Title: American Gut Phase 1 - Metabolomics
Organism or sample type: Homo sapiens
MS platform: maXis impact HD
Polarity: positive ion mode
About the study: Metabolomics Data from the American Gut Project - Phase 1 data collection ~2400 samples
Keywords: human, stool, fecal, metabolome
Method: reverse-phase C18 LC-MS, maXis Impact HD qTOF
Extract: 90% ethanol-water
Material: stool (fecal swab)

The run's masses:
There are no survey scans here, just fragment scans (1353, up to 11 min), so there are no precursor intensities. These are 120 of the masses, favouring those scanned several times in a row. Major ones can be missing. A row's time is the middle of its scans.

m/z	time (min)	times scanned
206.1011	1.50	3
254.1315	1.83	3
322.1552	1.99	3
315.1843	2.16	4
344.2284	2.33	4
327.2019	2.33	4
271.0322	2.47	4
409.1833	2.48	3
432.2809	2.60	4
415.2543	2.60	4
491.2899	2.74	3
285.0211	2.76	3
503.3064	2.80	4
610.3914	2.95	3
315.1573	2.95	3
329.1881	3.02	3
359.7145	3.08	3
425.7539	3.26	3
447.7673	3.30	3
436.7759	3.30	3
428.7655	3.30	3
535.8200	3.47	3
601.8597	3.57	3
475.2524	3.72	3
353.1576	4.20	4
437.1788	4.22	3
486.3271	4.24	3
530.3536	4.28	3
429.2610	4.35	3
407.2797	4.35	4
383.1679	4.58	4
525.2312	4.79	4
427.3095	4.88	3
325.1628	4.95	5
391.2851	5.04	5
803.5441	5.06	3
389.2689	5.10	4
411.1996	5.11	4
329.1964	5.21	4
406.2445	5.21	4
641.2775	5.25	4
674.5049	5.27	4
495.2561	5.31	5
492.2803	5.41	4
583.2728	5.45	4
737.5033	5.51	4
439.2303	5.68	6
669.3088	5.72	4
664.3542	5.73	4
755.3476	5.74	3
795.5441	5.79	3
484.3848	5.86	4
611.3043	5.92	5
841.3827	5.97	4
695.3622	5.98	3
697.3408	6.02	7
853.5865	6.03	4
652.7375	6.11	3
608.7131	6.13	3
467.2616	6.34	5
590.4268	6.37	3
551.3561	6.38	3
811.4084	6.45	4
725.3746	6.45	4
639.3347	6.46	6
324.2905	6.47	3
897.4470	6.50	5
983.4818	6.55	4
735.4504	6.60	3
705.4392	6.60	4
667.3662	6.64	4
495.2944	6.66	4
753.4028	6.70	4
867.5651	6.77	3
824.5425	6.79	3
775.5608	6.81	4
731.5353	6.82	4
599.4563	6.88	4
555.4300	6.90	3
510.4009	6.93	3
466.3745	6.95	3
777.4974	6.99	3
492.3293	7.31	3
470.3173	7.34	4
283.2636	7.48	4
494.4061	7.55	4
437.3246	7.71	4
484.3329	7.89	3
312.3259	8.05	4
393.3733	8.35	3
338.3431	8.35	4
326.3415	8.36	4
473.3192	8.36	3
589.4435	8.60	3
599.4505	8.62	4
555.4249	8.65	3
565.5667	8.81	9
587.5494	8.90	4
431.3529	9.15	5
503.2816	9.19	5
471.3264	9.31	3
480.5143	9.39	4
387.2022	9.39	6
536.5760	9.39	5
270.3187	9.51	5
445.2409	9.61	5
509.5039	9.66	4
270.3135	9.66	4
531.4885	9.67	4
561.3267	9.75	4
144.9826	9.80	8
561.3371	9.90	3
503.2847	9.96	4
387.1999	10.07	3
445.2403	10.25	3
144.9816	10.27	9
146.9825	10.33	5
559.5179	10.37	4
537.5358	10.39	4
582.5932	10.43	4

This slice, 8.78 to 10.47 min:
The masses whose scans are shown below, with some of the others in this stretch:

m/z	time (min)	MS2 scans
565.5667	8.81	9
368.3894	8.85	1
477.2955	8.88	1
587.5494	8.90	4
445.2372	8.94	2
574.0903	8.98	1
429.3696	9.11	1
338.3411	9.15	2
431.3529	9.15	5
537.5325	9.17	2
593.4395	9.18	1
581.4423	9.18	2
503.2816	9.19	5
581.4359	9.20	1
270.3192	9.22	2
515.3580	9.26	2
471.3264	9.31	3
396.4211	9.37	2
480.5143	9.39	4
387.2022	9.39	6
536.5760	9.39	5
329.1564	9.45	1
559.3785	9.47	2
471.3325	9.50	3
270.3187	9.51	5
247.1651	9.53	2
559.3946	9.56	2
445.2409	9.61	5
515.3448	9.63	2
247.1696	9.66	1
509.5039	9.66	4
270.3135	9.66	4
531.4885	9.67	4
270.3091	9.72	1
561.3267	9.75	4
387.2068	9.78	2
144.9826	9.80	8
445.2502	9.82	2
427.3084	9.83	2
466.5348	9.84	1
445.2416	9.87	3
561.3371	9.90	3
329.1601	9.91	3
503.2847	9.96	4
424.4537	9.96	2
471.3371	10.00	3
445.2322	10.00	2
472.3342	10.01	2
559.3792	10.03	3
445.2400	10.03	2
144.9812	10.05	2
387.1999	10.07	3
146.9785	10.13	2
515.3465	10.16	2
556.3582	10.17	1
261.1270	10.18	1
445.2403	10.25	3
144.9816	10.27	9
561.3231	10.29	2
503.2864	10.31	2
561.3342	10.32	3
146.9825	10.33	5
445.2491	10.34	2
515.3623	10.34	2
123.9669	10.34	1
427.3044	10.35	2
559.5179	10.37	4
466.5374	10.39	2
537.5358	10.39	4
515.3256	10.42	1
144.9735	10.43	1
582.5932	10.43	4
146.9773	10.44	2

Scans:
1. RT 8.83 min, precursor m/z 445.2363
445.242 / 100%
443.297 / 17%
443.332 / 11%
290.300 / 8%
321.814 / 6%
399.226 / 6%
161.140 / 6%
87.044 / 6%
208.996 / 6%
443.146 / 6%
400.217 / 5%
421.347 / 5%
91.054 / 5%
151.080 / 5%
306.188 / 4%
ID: Low-mass fragments fit 161.140 C6H17N4O+, 91.054 C7H7+, 87.044 C4H7O2+. Often a marker: 91.054 (benzyl or tropylium); isomers are possible.

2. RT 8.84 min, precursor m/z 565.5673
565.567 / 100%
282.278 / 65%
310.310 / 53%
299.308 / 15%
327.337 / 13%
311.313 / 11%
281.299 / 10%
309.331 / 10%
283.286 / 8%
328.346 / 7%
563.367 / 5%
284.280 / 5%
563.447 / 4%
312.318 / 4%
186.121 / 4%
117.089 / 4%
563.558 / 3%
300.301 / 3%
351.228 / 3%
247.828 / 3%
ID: Likely N-[2-(hexadecanoylamino)ethyl]octadecanamide, CCCCCCCCCCCCCCCCCC(=O)NCCNC(=O)CCCCCCCCCCCCCCC or a close isomer (C36H72N2O2, [M+H]+). A better scan would help confirm this. (p = 0.74).
Peaks:
565.567 C36H73N2O2+ precursor
327.337 C20H43N2O+
310.310 C20H40NO+
282.278 C18H36NO+

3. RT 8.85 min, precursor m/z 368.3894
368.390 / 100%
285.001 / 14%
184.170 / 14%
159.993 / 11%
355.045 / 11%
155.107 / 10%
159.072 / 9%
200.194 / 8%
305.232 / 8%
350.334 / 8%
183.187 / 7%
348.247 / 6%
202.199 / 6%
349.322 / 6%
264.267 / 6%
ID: Best ion formula, uncertain: C24H50NO+. A better scan would help confirm this.

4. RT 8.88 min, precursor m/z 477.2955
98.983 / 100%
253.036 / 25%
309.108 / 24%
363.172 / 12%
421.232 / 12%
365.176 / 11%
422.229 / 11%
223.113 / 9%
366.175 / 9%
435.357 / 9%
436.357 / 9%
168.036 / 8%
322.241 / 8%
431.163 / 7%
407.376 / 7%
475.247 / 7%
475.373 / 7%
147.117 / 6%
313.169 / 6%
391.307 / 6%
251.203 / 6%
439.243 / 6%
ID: Mass differences fit C4H8 to 421.232. Low-mass fragments fit 147.117 C11H15+.

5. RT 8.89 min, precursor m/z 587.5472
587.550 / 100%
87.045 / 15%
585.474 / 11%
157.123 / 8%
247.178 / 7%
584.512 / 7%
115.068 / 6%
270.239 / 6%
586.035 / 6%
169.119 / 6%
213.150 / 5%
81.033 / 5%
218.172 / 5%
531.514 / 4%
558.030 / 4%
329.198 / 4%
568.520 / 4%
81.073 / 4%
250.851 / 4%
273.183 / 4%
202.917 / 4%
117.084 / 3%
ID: Comes out with scan 2, and together they fit one molecule, C36H72N2O2, as [M+H]+ there and [M+Na]+ here. So this ion is probably C36H72N2NaO2+.

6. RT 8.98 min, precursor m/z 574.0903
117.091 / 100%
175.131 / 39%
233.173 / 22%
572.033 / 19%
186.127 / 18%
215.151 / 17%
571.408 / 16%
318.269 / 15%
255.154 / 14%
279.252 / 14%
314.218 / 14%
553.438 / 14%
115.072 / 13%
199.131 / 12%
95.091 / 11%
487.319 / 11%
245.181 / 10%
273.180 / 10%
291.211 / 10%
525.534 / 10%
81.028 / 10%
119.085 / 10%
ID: Low-mass fragments fit 119.085 C9H11+, 117.091 C6H13O2+.

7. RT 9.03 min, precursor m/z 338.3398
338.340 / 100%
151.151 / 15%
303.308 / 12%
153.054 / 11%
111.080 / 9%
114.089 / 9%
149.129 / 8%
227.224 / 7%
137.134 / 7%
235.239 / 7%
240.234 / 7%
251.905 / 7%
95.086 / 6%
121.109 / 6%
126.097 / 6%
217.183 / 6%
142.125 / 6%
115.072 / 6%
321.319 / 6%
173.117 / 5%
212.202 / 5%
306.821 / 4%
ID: Best ion formula, uncertain: C22H44NO+. A better scan would help confirm this.

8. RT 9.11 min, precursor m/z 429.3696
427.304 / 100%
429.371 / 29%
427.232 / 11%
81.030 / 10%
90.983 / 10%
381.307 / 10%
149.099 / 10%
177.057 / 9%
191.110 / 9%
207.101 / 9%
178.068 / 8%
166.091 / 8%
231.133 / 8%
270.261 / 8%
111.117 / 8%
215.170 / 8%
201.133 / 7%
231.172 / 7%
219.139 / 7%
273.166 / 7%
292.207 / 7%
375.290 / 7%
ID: Best ion formula, uncertain: C29H49O2+. A better scan would help confirm this.

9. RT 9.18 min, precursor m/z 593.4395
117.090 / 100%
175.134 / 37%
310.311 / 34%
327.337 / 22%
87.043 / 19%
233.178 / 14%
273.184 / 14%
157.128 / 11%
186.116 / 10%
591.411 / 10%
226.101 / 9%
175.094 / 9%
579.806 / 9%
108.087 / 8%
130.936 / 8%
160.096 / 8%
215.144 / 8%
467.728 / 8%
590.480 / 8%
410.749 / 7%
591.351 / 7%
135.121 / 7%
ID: Tentatively the lipid HexCer 24:1;O3 (C30H57NO9, [M+NH4]+). A better scan would help confirm this. (p = 0.70).
Peaks:
327.337 C20H43N2O+
310.311 C20H40NO+
273.184 C18H25O2+
233.178 C15H23NO+•
175.134 C12H17N+•
160.096 C7H14NO3+
117.090 C6H13O2+
87.043 C4H7O2+

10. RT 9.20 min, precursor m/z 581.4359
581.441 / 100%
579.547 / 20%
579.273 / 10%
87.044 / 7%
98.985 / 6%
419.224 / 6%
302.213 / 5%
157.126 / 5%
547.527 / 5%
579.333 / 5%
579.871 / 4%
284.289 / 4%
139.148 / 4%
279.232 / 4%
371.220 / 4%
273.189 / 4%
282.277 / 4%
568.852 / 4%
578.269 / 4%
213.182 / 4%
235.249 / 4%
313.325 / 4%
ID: Best ion formula, uncertain: C32H62NaO7+. Another ion of the same compound would help confirm this.

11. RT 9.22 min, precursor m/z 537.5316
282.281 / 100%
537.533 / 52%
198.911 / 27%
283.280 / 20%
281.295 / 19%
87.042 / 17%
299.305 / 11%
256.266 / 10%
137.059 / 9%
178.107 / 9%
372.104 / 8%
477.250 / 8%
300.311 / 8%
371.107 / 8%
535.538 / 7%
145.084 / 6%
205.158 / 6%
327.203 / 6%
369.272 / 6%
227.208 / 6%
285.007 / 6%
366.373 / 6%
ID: Best ion formula, uncertain: C34H69N2O2+. A better scan would help confirm this.

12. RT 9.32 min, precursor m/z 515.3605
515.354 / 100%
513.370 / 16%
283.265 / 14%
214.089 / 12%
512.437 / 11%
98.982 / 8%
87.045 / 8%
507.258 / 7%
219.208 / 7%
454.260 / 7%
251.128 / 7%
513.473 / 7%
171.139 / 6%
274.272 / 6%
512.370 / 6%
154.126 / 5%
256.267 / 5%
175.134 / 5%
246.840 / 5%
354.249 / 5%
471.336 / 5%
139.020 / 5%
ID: Low-mass fragments fit 171.139 C10H19O2+, 87.045 C4H7O2+.

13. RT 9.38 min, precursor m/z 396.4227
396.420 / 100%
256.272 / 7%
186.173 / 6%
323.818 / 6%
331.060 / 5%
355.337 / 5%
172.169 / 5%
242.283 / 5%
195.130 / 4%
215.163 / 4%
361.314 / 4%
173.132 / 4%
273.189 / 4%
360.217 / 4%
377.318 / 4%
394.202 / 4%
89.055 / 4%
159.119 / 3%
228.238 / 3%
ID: Best ion formula, uncertain: C26H54NO+. A better scan would help confirm this.

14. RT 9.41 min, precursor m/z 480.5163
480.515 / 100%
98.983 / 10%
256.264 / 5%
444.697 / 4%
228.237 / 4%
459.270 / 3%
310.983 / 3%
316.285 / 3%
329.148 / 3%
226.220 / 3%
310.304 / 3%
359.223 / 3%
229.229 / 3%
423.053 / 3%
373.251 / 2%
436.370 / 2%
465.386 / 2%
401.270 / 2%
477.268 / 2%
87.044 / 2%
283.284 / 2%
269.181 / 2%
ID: Best ion formula, uncertain: C32H66NO+. A better scan would help confirm this.

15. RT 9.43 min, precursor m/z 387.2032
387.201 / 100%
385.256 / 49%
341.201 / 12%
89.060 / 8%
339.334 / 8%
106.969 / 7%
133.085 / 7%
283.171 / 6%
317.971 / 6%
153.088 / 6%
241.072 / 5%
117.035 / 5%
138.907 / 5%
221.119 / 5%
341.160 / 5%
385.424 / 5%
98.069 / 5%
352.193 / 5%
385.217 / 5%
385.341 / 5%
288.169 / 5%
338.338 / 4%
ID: Mass differences fit C2H6O to 341.160. Low-mass fragments fit 89.060 C4H9O2+. Often a marker: 89.060 (polyethylene glycol unit); isomers are possible.

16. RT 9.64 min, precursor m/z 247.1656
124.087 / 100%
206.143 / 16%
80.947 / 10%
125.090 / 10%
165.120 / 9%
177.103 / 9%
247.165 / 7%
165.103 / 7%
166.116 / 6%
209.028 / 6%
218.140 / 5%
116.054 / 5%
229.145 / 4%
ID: Best ion formula, uncertain: C12H19N6+. A better scan would help confirm this. (p = 0.90).
Peaks:
247.165 C12H19N6+ precursor
218.140 C11H16N5+
124.087 C6H10N3+

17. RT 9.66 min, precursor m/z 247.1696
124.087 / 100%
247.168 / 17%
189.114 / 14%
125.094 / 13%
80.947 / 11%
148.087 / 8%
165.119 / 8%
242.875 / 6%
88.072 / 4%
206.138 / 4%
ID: The ion is C16H23O2+. A better scan would help confirm this. (p = 0.92)

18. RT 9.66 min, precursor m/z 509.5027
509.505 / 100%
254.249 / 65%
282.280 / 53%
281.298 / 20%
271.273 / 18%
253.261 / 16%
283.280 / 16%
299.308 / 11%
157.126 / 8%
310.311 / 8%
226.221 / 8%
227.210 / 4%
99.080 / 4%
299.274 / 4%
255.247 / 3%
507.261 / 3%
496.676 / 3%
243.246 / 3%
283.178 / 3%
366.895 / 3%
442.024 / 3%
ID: Best ion formula, uncertain: C32H65N2O2+. A better scan would help confirm this.

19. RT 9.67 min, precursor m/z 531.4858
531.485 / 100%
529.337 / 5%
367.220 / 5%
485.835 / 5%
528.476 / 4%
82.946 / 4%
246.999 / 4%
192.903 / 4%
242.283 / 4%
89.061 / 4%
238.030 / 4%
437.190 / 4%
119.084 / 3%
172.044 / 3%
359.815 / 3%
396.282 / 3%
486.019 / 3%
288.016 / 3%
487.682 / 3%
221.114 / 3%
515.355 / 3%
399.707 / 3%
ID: Best ion formula, uncertain: C32H64N2NaO2+. Another ion of the same compound would help confirm this.

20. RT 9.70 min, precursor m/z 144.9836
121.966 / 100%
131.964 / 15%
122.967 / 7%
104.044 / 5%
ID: Best ion formula, uncertain: C5H2N2NaS+. A better scan would help confirm this. Some main peaks are unassigned, so the spectrum may be mixed.

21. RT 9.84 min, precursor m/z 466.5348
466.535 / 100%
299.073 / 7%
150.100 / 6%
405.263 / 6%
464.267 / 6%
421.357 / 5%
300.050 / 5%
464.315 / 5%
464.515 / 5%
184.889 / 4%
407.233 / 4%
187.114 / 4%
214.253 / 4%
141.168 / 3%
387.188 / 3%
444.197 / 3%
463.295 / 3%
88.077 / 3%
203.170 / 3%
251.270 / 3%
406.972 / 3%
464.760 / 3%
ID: Best ion formula, uncertain: C32H68N+. A better scan would help confirm this.

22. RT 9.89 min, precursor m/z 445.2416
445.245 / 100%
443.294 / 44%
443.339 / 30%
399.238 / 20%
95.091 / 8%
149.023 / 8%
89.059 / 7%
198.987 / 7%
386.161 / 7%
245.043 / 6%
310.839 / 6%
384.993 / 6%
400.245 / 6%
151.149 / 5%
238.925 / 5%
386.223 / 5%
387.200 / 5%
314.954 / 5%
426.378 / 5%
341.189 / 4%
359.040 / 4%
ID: Low-mass fragments fit 151.149 C11H19+, 89.059 C4H9O2+. Often a marker: 89.059 (polyethylene glycol unit); isomers are possible.

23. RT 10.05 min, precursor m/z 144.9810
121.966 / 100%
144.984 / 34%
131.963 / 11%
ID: Reads as inorganic or metal-containing ion. (p = 0.80)

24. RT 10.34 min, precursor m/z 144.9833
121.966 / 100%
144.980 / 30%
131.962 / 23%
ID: Reads as inorganic or metal-containing ion. (p = 0.80)

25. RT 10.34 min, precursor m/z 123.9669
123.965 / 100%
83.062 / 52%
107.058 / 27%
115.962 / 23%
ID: Reads as inorganic or metal-containing ion. A better scan would help confirm this. (p = 0.62)

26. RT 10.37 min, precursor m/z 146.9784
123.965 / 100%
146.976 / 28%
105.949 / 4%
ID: Reads as inorganic or metal-containing ion. (p = 0.80)

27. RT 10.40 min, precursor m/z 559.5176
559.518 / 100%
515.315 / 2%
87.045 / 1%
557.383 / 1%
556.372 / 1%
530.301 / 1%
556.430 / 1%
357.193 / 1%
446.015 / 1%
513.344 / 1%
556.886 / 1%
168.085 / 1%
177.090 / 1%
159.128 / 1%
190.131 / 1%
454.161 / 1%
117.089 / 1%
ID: Best ion formula, uncertain: C34H68N2NaO2+. Another ion of the same compound would help confirm this.

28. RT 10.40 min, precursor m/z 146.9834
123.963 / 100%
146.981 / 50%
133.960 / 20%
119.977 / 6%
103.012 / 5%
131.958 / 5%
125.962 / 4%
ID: Reads as inorganic or metal-containing ion. (p = 0.80)

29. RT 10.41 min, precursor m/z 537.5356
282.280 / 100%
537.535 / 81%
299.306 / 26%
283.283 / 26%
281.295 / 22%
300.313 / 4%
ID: The ion is C34H69N2O2+. A better scan would help confirm this.

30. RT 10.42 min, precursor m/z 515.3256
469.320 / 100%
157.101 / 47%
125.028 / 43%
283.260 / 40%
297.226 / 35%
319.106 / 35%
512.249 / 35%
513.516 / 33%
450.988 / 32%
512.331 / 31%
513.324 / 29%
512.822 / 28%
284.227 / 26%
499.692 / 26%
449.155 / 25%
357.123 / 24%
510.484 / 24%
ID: Mass differences fit CH2O2 to 469.320. Low-mass fragments fit 157.101 C12H13+.

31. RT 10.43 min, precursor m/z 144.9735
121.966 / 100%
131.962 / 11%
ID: Reads as inorganic or metal-containing ion. (p = 0.80)

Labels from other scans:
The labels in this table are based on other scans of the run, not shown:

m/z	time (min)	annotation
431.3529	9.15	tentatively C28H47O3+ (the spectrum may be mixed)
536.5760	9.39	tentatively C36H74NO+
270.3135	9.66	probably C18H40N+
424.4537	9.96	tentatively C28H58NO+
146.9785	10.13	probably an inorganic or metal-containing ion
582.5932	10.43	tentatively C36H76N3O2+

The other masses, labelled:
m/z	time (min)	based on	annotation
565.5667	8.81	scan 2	likely N-[2-(hexadecanoylamino)ethyl]octadecanamide or an isomer, C36H72N2O2 [M+H]+, usually a lab contaminant
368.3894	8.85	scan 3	tentatively C24H50NO+
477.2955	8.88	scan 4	not assigned
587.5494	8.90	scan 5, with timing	probably [M+Na]+ of the molecule that gives 565.5667 (likely N-[2-(hexadecanoylamino)ethyl]octadecanamide or an isomer), usually a lab contaminant
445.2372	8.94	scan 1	not assigned
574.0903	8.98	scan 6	not assigned
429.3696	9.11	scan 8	tentatively C29H49O2+
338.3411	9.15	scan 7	tentatively C22H44NO+
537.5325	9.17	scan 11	tentatively C34H69N2O2+
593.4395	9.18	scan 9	tentatively HexCer 24:1;O3, C30H57NO9 [M+NH4]+
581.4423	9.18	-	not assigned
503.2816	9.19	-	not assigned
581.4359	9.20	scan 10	tentatively C32H62NaO7+
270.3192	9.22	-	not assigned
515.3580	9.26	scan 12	not assigned
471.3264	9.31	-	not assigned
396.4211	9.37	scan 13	tentatively C26H54NO+
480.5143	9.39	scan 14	tentatively C32H66NO+
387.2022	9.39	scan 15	not assigned
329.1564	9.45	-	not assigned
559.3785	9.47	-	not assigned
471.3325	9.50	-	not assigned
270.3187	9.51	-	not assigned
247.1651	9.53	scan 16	tentatively C12H19N6+
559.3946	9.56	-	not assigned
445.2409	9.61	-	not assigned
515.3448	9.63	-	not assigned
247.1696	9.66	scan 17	probably C16H23O2+
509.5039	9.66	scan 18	tentatively C32H65N2O2+
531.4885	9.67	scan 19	tentatively C32H64N2NaO2+
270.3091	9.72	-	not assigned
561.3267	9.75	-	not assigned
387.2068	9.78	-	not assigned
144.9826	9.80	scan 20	tentatively C5H2N2NaS+ (the spectrum may be mixed)
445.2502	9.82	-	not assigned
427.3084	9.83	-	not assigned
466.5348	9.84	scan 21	tentatively C32H68N+
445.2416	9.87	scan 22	not assigned
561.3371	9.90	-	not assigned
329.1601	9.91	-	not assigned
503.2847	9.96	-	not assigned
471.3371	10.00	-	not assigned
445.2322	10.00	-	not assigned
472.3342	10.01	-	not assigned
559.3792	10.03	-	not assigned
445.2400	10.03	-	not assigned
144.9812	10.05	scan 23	probably an inorganic or metal-containing ion
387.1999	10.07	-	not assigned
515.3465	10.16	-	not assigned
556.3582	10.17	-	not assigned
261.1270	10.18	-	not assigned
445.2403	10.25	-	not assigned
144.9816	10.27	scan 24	probably an inorganic or metal-containing ion
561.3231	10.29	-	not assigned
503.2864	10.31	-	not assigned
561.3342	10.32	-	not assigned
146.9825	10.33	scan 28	probably an inorganic or metal-containing ion
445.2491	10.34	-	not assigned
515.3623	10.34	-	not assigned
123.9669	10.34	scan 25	probably an inorganic or metal-containing ion
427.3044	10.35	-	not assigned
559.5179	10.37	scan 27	tentatively C34H68N2NaO2+
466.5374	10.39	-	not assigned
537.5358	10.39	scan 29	probably C34H69N2O2+
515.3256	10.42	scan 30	not assigned
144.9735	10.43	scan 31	probably an inorganic or metal-containing ion
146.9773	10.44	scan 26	probably an inorganic or metal-containing ion

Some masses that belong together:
- At 8.81 min, 2 masses probably come from one molecule, likely N-[2-(hexadecanoylamino)ethyl]octadecanamide or an isomer (C36H72N2O2), usually a lab contaminant: 565.5667 [M+H]+ and 587.5494 [M+Na]+.